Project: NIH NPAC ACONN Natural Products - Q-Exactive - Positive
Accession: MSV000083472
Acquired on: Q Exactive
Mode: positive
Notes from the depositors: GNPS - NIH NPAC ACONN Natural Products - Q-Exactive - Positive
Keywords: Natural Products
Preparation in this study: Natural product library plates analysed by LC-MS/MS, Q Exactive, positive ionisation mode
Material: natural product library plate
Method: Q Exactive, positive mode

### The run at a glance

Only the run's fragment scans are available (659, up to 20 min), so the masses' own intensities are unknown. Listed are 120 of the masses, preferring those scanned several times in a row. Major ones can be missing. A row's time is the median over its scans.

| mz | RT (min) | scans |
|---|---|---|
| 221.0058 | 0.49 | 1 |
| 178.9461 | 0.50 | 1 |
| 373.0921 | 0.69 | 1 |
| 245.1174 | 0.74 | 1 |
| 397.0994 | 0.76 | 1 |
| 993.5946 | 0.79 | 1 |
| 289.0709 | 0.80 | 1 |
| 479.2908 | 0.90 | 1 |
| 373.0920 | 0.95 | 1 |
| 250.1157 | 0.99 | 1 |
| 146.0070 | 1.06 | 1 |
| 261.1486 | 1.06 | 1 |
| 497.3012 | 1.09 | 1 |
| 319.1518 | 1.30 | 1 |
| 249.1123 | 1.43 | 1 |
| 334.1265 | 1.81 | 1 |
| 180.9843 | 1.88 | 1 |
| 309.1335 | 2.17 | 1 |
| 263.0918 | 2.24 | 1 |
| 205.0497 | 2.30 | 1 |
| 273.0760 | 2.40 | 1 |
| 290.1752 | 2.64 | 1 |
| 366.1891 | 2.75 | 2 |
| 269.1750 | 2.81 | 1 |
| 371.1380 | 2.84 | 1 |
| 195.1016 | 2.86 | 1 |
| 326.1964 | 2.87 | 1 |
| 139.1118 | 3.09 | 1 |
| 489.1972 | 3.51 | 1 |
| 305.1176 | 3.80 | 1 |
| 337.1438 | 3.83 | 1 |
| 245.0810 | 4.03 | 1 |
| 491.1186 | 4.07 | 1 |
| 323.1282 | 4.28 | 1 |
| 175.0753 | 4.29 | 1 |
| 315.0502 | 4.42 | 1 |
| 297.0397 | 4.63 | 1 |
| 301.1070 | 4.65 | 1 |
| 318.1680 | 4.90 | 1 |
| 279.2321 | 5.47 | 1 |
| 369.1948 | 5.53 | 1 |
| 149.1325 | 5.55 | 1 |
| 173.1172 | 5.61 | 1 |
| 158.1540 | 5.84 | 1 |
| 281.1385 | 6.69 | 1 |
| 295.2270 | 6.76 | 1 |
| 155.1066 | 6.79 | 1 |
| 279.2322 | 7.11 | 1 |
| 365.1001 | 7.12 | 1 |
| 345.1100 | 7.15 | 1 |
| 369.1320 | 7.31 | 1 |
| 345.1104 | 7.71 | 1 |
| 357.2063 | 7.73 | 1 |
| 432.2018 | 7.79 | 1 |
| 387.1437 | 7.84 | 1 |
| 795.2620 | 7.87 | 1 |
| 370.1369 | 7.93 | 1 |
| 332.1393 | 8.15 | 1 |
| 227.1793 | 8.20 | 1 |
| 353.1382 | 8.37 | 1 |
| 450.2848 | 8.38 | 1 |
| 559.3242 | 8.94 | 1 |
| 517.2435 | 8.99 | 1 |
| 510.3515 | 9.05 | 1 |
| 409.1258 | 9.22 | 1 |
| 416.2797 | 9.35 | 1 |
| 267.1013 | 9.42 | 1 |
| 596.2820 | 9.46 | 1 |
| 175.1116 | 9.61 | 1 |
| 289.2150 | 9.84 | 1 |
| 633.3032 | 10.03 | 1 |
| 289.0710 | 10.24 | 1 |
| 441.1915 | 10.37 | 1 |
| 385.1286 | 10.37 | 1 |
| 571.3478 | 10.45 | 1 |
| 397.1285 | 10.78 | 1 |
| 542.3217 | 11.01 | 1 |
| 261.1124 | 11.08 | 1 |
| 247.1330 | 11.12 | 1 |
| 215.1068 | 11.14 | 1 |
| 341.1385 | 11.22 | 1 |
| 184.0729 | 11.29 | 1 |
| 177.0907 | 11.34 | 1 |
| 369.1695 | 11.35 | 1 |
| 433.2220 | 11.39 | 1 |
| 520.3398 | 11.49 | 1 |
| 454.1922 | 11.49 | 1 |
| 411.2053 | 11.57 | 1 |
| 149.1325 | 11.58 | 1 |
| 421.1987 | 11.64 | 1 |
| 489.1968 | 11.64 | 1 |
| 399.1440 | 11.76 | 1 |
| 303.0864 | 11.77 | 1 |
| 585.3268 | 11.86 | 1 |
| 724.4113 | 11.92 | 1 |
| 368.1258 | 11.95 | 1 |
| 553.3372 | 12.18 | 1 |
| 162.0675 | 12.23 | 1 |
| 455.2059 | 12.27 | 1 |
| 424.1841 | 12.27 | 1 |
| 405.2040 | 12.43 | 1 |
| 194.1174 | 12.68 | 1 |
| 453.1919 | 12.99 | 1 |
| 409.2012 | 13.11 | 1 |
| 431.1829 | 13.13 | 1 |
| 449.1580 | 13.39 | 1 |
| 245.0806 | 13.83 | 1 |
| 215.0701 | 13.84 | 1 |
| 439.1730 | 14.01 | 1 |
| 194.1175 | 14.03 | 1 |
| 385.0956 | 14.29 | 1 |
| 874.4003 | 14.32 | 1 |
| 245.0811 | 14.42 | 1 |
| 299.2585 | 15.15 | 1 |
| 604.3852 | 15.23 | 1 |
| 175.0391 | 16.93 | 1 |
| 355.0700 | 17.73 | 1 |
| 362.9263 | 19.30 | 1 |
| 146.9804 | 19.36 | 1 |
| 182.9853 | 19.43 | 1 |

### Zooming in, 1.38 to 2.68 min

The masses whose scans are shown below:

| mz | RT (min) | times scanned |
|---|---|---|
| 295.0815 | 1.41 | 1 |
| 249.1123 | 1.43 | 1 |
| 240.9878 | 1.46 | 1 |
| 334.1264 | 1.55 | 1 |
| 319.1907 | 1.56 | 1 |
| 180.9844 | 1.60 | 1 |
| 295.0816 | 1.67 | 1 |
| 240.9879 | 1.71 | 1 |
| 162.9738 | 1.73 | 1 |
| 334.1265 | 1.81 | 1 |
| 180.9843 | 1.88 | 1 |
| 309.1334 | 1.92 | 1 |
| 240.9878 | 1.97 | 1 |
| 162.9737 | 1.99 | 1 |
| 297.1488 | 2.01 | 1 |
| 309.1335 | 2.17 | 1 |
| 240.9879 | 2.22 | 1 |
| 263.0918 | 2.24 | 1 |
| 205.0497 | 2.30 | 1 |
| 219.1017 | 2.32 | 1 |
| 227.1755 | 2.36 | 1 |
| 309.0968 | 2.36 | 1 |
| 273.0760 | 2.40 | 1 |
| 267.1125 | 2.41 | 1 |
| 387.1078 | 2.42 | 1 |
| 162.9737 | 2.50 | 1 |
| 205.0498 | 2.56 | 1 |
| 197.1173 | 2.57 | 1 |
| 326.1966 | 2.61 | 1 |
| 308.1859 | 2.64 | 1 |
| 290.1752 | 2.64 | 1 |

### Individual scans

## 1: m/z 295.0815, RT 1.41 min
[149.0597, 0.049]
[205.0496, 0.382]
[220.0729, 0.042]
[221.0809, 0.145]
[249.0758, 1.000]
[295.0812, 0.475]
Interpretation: Fragments: 249.0758 C13H13O5+, 205.0496 C11H9O4+. C14H15O7+; most likely C14H14O7 as [M+H]+. No structure assigned. (p = 1.00). Likely class: Isocoumarins and derivatives.
Structure candidates for C14H14O7 [M+H]+, most likely first:
8% COc1cc(OC)c2c(=O)oc(CC(O)C(=O)O)cc2c1
3% COc1cc2cc(CC(O)C(=O)O)oc(=O)c2cc1OC (in silico)
89% other

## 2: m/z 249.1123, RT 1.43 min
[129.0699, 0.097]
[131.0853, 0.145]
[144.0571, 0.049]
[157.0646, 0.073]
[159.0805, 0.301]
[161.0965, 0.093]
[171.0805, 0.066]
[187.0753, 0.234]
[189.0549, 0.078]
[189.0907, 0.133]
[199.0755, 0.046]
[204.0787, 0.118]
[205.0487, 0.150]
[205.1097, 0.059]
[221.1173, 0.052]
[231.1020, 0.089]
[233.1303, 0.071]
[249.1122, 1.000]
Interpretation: Fragment formulas: 205.0487 C11H9O4+, 187.0753 C12H11O2+, 159.0805 C11H11O+. Ion formula C14H17O4+; adduct and structure open. (p = 1.00)

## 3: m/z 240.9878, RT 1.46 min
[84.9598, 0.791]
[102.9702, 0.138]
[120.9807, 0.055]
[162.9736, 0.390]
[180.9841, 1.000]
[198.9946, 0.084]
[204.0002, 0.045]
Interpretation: Reads as inorganic or metal-containing ion. (p = 0.80)

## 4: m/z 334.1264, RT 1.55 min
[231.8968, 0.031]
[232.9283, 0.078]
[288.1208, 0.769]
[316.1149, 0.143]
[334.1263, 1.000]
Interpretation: Fragments: 316.1149 C15H19NNaO5+, 288.1208 C14H19NNaO4+. C15H21NNaO6+; most likely C15H21NO6 as [M+Na]+. No structure assigned. (p = 0.77).
Structure candidates for C15H21NO6 [M+Na]+, most likely first:
32% Domoic acid, CC(=CC=CC(C)C(=O)O)C1CNC(C(=O)O)C1CC(=O)O
4% Isodomoic acid B, CC(=CCC=C(C)C1CNC(C(=O)O)C1CC(=O)O)C(=O)O
64% other

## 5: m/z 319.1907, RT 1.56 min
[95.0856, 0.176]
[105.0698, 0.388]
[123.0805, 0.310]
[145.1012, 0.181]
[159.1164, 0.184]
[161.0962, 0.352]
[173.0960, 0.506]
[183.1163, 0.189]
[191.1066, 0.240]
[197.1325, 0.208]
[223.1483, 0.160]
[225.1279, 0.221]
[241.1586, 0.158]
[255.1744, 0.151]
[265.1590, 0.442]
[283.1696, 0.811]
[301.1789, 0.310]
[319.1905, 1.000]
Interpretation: Neutral losses: H4O2 (two waters) to 283.1696. Level 3: C19H26O4 | [M+H]+ | CC12CC(O)C(O)CC1CCC1=C2CC(=O)C2(C)CC(=O)CC12 or isomer

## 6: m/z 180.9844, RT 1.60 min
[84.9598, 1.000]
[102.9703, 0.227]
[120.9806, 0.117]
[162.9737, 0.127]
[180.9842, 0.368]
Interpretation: Reads as inorganic or metal-containing ion. (p = 0.80)

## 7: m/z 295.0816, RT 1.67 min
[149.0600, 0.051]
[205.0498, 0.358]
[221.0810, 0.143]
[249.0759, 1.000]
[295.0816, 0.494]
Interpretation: Assigned product ions: 249.0759 C13H13O5+, 221.0810 C12H13O4+, 205.0498 C11H9O4+, 149.0600 C9H9O2+. C14H15O7+; most likely C14H14O7 as [M+H]+. No structure assigned. (p = 1.00).
Structure candidates for C14H14O7 [M+H]+, most likely first:
8% COc1cc(OC)c2c(=O)oc(CC(O)C(=O)O)cc2c1
3% COc1cc2cc(CC(O)C(=O)O)oc(=O)c2cc1OC (in silico)
89% other

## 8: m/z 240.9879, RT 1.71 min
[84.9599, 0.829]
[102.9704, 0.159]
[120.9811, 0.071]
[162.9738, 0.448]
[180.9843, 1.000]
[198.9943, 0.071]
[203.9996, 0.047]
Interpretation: Reads as inorganic or metal-containing ion. (p = 0.80)

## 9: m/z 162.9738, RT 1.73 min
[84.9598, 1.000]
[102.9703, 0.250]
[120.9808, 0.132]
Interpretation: Reads as inorganic or metal-containing ion. (p = 0.80)

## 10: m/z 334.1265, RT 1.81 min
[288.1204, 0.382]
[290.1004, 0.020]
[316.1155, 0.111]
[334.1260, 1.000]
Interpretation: Assigned ions: 316.1155 C15H19NNaO5+, 288.1204 C14H19NNaO4+. C15H21NNaO6+; most likely C15H21NO6 as [M+Na]+. No structure assigned. (p = 0.86).
Structure candidates for C15H21NO6 [M+Na]+, most likely first:
46% Domoic acid, CC(=CC=CC(C)C(=O)O)C1CNC(C(=O)O)C1CC(=O)O
7% Isodomoic acid G, CC(C=CCC(C)C(=O)O)=C1CNC(C(=O)O)C1CC(=O)O
4% Isodomoic acid B, CC(=CCC=C(C)C1CNC(C(=O)O)C1CC(=O)O)C(=O)O
43% other

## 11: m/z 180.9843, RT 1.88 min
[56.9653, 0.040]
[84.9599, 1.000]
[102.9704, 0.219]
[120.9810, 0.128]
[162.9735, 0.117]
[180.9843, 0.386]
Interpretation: Reads as inorganic or metal-containing ion. (p = 0.80)

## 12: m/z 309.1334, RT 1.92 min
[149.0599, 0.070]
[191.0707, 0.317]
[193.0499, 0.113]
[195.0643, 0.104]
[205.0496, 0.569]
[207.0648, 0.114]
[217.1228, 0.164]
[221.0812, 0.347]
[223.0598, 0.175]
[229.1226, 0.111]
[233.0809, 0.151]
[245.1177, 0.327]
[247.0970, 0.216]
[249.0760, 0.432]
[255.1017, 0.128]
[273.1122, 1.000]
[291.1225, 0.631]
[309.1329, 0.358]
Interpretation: Peaks explained: 291.1225 C16H19O5+, 273.1122 C16H17O4+. C16H21O6+; most likely C16H20O6 as [M+H]+. No structure assigned. (p = 0.99). Likely class: Isocoumarins and derivatives.
Structure candidates for C16H20O6 [M+H]+, most likely first:
11% 3-(2,4-dihydroxypentyl)-6,8-dimethoxyisochromen-1-one, COc1cc(OC)c2c(=O)oc(CC(O)CC(C)O)cc2c1
89% other

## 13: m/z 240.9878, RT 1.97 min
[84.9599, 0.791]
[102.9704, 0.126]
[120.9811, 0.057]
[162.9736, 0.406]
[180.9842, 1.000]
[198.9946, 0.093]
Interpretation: Tentative composition C7H7FN2NaOS2+. This scan alone may not settle the call. (p = 0.78)

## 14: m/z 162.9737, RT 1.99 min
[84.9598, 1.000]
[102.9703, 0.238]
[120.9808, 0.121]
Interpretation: Reads as inorganic or metal-containing ion. (p = 0.80)

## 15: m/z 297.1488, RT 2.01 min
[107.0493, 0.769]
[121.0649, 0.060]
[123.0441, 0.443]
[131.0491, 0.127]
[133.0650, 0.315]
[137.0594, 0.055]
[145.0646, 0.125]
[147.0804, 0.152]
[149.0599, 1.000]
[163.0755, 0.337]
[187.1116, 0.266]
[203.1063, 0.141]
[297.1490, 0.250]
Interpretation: Assigned ions: 163.0755 C10H11O2+, 149.0599 C9H9O2+, 123.0441 C7H7O2+, 107.0493 C7H7O+. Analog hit: Knemolic acid C | O=C(O)c1c(O)cccc1CCCCCCc1ccccc1 | [M+H-H2O]+ | delta +15.9949 | +O. That gives C19H21O3+. The scaffold is a hypothesis.

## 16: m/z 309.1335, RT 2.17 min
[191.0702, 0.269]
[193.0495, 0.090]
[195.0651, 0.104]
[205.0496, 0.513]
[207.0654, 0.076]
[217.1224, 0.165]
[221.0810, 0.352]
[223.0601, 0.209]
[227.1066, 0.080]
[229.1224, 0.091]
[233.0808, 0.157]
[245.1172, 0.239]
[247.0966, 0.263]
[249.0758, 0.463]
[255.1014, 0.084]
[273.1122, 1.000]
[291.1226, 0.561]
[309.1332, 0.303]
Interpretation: Fragment formulas: 291.1226 C16H19O5+, 273.1122 C16H17O4+, 249.0758 C13H13O5+, 205.0496 C11H9O4+. C16H21O6+; most likely C16H20O6 as [M+H]+. No structure assigned. (p = 0.99).
Structure candidates for C16H20O6 [M+H]+, most likely first:
11% 3-(2,4-dihydroxypentyl)-6,8-dimethoxyisochromen-1-one, COc1cc(OC)c2c(=O)oc(CC(O)CC(C)O)cc2c1
89% other

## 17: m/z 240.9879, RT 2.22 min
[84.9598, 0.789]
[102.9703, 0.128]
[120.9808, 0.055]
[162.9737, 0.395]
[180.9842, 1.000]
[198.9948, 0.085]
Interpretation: Reads as inorganic or metal-containing ion. (p = 0.80)

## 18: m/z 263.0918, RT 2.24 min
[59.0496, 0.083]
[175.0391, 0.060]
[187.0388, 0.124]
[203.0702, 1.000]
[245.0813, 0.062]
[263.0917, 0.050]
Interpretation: Assigned product ions: 203.0702 C12H11O3+, 187.0388 C11H7O3+. C14H15O5+; most likely C14H14O5 as [M+H]+. No structure assigned. (p = 0.96)

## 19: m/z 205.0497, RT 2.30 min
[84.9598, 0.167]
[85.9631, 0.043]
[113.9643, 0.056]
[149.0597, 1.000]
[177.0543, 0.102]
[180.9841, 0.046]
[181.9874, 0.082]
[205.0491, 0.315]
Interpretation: Fragments: 177.0543 C10H9O3+, 149.0597 C9H9O2+. Tentative composition C11H9O4+. May be an in-source fragment. (p = 0.63)

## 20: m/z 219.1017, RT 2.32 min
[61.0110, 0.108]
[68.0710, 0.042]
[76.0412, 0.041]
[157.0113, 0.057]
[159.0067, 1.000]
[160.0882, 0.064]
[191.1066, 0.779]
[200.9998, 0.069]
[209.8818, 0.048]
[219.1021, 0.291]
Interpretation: Tentative composition C13H15O3+.

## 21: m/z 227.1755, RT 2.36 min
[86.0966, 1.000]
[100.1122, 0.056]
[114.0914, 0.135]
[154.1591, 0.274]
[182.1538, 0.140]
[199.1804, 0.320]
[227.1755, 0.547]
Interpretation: Fragments: 199.1804 C11H23N2O+, 182.1538 C11H20NO+, 154.1591 C10H20N+, 86.0966 C5H12N+. Ion formula C12H23N2O2+; adduct and structure open. (p = 1.00) Likely class: Carboxylic acids and derivatives.

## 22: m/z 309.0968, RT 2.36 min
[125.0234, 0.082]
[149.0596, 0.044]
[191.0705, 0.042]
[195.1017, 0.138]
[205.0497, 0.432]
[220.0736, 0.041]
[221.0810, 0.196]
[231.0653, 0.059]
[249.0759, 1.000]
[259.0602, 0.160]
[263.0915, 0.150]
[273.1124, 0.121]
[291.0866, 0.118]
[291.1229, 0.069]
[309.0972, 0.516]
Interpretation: Fragment formulas: 259.0602 C14H11O5+, 249.0759 C13H13O5+, 221.0810 C12H13O4+, 205.0497 C11H9O4+. C15H17O7+; most likely C15H16O7 as [M+H]+. No structure assigned. (p = 0.99).
Structure candidates for C15H16O7 [M+H]+, most likely first:
21% COC(=O)C(O)Cc1cc2cc(OC)cc(OC)c2c(=O)o1 (in silico)
79% other

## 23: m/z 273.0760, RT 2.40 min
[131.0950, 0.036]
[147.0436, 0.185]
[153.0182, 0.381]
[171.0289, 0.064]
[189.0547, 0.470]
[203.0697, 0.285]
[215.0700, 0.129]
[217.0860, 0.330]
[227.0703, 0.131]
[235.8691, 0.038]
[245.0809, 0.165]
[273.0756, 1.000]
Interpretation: Losses: CO (carbon monoxide) to 245.0809. Level 3: C15H12O5 | [M+H]+ | 7-methoxy-8-(3-methyl-5-oxo-2H-furan-4-yl)chromen-2-one or isomer | COc1ccc2ccc(=O)oc2c1C1=C(C)COC1=O

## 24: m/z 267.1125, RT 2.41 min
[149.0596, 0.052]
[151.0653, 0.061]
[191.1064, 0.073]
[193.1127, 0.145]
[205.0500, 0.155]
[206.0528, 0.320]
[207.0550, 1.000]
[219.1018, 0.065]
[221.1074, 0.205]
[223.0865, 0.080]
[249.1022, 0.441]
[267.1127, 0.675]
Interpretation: Peaks explained: 249.1022 C16H13N2O+, 223.0865 C14H11N2O+, 221.1074 C15H13N2+, 207.0550 C13H7N2O+, 149.0596 C9H9O2+. Tentative composition C16H15N2O2+. (p = 0.76)

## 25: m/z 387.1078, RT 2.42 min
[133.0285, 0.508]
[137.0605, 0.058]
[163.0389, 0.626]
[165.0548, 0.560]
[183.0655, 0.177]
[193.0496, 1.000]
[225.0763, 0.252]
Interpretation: Assigned ions: 225.0763 C11H13O5+, 193.0496 C10H9O4+, 183.0655 C9H11O4+, 165.0548 C9H9O3+, 163.0389 C9H7O3+, 133.0285 C8H5O2+. C20H19O8+; most likely C20H18O8 as [M+H]+. No structure assigned. (p = 0.76)

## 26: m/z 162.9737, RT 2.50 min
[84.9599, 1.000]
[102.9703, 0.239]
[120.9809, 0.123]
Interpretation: Reads as inorganic or metal-containing ion. (p = 0.80)

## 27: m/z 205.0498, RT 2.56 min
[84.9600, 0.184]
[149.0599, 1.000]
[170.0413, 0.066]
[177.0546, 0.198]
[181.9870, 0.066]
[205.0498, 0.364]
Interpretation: Formula candidates: C11H9O4+, score 0.57. Top candidate: [M+H]+ of C11H8O4. If C11H9O4+: assigned ions: 177.0546 C10H9O3+, 149.0599 C9H9O2+. Losses from the precursor: CO to 177.0546.

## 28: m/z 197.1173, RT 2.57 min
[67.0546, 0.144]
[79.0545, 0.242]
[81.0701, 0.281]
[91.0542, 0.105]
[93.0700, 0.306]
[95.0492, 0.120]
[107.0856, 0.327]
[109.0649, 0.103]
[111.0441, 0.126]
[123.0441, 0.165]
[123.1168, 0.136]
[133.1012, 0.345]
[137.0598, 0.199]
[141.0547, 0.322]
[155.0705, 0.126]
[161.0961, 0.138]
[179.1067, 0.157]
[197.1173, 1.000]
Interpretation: Peaks explained: 141.0547 C7H9O3+, 133.1012 C10H13+, 107.0856 C8H11+, 93.0700 C7H9+. [M+H]+ of C11H16O3, probably Loliolide, CC1(C)CC(O)CC2(C)OC(=O)C=C12. (p = 0.70).
Structure candidates for C11H16O3 [M+H]+, most likely first:
70% Loliolide, CC1(C)CC(O)CC2(C)OC(=O)C=C12
5% 9-ethyl-8-hydroxy-4-oxatricyclo[5.2.1.02,6]decan-3-one, CCC1C(O)C2CC1C1C(=O)OCC21
4% 8-ethyl-9-hydroxy-4-oxatricyclo[5.2.1.02,6]decan-3-one, CCC1C(O)C2CC1C1COC(=O)C21
4% 8-hydroxy-5,5-dimethyl-4-oxatricyclo[5.2.1.02,6]decan-3-one, CC1(C)OC(=O)C2C3CC(O)C(C3)C21
17% other

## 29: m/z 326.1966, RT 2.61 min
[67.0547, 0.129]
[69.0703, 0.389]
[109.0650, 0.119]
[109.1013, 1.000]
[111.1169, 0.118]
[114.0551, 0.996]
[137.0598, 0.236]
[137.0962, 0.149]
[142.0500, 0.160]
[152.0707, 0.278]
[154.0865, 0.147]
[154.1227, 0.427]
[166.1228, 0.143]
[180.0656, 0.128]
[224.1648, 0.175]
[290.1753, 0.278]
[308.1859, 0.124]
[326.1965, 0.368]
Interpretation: Fragment formulas: 290.1753 C17H24NO3+, 154.1227 C9H16NO+, 152.0707 C8H10NO2+, 114.0551 C5H8NO2+, 109.1013 C8H13+, 69.0703 C5H9+. Ion formula C17H28NO5+; adduct and structure open. (p = 1.00)

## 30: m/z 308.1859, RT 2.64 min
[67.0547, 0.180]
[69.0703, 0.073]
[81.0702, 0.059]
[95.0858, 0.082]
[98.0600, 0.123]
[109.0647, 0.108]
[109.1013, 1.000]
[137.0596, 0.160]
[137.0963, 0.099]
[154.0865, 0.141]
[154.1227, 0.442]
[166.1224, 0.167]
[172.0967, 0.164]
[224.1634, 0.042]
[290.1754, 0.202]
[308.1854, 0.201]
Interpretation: Peaks explained: 290.1754 C17H24NO3+, 154.1227 C9H16NO+, 109.1013 C8H13+, 67.0547 C5H7+. Ion formula C17H26NO4+; adduct and structure open. (p = 1.00).
Structure candidates for C17H27NO5 [M+H-H2O]+, most likely first:
11% Alpiniamide C, CCC=C(C)C(O)C(C)C(=O)NCC(=O)C(C)=CC(C)C(=O)O
89% other

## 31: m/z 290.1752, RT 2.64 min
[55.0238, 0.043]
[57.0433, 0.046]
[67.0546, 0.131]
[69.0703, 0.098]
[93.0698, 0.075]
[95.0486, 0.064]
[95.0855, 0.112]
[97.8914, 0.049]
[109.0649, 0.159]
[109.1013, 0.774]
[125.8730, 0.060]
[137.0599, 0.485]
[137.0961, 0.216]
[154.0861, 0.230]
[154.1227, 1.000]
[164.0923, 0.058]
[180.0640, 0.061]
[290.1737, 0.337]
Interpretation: Peaks explained: 154.1227 C9H16NO+, 154.0861 C8H12NO2+, 137.0599 C8H9O2+, 109.1013 C8H13+. Ion formula C17H24NO3+; adduct and structure open. (p = 0.99)

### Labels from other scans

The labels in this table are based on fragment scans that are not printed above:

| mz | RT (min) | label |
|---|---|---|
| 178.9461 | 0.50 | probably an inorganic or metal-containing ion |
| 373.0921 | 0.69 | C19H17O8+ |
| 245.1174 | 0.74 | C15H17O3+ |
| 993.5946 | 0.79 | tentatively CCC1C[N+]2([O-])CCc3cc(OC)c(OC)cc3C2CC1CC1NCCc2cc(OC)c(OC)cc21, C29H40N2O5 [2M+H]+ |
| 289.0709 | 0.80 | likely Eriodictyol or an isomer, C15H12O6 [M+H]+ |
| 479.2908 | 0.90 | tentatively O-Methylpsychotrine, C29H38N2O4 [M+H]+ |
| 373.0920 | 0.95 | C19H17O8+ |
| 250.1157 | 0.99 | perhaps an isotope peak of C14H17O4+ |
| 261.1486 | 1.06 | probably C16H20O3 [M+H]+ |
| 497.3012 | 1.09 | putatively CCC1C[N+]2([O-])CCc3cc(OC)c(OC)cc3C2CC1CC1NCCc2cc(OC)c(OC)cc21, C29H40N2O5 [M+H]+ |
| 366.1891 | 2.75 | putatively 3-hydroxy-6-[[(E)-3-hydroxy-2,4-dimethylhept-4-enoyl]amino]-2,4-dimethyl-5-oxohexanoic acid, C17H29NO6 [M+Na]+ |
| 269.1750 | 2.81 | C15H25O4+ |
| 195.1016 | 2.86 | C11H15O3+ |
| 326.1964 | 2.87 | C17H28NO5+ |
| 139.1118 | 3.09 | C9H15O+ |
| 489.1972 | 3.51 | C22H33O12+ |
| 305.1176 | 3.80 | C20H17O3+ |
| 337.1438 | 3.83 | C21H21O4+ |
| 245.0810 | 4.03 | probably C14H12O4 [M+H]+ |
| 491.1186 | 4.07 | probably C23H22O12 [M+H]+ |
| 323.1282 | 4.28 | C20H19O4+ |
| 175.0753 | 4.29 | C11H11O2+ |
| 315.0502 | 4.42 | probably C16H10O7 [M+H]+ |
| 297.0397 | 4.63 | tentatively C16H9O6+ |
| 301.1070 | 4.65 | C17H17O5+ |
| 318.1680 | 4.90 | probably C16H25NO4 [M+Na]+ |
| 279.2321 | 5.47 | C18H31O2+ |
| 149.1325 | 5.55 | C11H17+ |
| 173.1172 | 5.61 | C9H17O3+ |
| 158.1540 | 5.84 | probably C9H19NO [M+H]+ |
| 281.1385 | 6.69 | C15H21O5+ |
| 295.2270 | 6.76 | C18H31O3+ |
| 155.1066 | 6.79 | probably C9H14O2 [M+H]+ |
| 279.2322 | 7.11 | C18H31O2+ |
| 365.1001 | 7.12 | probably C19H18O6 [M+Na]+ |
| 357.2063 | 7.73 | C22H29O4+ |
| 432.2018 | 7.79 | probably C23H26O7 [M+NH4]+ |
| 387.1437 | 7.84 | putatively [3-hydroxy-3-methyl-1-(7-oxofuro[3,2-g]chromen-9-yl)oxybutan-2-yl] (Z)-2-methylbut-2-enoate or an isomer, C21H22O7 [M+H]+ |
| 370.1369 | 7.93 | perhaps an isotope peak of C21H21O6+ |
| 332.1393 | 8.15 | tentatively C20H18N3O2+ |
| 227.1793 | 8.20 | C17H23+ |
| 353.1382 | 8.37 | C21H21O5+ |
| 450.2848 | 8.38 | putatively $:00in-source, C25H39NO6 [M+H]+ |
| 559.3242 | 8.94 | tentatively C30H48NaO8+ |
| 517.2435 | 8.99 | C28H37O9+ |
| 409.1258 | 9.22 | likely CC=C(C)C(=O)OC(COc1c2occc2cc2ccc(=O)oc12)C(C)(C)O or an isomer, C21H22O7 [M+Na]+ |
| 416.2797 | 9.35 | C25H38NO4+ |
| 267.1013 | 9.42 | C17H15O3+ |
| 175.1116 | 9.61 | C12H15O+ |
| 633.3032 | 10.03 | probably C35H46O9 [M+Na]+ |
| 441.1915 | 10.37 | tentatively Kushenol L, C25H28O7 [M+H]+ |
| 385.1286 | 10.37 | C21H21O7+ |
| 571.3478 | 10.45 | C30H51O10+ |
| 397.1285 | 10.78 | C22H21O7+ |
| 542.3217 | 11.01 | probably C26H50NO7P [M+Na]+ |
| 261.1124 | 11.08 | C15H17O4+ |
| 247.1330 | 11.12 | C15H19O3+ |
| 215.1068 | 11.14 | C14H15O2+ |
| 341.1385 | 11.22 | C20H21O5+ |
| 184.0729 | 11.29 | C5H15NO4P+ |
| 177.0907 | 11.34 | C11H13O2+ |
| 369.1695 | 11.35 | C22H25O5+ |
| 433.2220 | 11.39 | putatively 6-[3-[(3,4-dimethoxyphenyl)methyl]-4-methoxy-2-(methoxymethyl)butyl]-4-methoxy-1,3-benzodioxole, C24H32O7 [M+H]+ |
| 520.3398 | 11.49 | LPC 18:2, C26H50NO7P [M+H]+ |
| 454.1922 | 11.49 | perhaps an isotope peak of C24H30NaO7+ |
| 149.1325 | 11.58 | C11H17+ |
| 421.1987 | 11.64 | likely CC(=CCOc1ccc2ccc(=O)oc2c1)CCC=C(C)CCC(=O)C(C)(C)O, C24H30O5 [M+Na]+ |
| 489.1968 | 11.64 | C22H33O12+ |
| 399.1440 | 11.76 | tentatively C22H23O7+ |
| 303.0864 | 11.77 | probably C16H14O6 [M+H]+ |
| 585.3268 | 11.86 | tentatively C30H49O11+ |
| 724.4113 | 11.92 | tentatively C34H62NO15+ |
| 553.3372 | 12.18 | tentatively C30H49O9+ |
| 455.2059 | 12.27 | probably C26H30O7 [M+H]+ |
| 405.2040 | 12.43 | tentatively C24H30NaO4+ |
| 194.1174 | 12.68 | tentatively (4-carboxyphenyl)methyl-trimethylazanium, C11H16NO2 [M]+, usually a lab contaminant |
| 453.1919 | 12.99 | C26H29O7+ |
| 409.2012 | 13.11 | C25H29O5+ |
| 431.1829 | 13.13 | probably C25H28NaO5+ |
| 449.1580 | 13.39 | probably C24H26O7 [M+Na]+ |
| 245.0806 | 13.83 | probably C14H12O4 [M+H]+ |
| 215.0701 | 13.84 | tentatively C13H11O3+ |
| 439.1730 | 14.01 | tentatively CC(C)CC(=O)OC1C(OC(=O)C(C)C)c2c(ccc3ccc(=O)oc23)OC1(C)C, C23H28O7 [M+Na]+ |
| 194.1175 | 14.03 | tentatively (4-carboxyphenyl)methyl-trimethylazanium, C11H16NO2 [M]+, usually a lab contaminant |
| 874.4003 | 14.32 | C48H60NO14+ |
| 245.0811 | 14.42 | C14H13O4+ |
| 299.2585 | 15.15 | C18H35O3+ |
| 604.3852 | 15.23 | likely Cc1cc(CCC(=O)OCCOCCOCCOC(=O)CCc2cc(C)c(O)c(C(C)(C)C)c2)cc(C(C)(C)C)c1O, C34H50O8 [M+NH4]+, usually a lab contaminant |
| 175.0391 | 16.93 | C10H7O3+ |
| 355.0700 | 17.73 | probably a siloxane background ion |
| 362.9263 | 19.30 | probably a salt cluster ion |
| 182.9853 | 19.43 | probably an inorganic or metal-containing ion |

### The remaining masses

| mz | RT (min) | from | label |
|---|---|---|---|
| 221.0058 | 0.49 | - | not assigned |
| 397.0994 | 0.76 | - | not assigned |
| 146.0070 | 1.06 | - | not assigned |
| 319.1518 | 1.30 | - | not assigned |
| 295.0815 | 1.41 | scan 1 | probably C14H14O7 [M+H]+ |
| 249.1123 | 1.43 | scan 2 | C14H17O4+ |
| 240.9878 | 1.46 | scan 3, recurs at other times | probably an inorganic or metal-containing ion (perhaps background, or a peak's tail) |
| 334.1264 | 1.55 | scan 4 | probably C15H21NO6 [M+Na]+ |
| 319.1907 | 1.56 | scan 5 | tentatively CC12CC(O)C(O)CC1CCC1=C2CC(=O)C2(C)CC(=O)CC12 or an isomer, C19H26O4 [M+H]+ |
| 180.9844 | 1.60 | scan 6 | probably an inorganic or metal-containing ion |
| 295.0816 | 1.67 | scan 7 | probably C14H14O7 [M+H]+ |
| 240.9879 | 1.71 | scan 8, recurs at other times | probably an inorganic or metal-containing ion (perhaps background, or a peak's tail) |
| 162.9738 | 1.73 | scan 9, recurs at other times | probably an inorganic or metal-containing ion (perhaps background, or a peak's tail) |
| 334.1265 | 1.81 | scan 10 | probably C15H21NO6 [M+Na]+ |
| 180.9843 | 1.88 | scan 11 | probably an inorganic or metal-containing ion |
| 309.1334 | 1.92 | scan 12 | probably C16H20O6 [M+H]+ |
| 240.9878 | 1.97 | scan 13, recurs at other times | tentatively C7H7FN2NaOS2+ (perhaps background, or a peak's tail) |
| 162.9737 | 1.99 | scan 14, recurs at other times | probably an inorganic or metal-containing ion (perhaps background, or a peak's tail) |
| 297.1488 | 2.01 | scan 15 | C19H21O3+ |
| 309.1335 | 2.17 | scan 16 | probably C16H20O6 [M+H]+ |
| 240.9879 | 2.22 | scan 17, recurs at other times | probably an inorganic or metal-containing ion (perhaps background, or a peak's tail) |
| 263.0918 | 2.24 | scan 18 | probably C14H14O5 [M+H]+ |
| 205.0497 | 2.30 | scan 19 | tentatively C11H9O4+ |
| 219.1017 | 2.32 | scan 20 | tentatively C13H15O3+ |
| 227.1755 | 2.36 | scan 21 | C12H23N2O2+ |
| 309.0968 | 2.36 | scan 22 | probably C15H16O7 [M+H]+ |
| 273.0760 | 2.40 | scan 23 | tentatively 7-methoxy-8-(3-methyl-5-oxo-2H-furan-4-yl)chromen-2-one or an isomer, C15H12O5 [M+H]+ |
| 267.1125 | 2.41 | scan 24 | tentatively C16H15N2O2+ |
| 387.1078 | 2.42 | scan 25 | probably C20H18O8 [M+H]+ |
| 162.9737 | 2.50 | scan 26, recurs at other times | probably an inorganic or metal-containing ion (perhaps background, or a peak's tail) |
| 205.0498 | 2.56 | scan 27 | not assigned |
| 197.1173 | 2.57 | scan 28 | likely Loliolide, C11H16O3 [M+H]+ |
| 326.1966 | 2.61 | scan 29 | C17H28NO5+ |
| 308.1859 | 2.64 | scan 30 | C17H26NO4+ |
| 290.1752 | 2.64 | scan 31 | C17H24NO3+ |
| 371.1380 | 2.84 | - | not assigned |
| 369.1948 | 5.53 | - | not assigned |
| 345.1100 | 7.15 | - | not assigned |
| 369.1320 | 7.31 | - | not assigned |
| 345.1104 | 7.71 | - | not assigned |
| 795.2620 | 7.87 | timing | probably [2M+Na]+ of the molecule that gives 387.1437 (C21H22O7) |
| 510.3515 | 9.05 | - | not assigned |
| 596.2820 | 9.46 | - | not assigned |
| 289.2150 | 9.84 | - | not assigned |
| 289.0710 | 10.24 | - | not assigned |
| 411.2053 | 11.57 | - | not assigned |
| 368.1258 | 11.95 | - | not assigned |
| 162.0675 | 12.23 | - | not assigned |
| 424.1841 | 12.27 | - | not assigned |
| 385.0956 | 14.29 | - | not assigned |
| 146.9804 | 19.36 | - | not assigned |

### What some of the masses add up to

- At 7.84 min, 2 masses probably come from one molecule, putatively [3-hydroxy-3-methyl-1-(7-oxofuro[3,2-g]chromen-9-yl)oxybutan-2-yl] (Z)-2-methylbut-2-enoate or an isomer (C21H22O7): 387.1437 [M+H]+ and 795.2620 [2M+Na]+.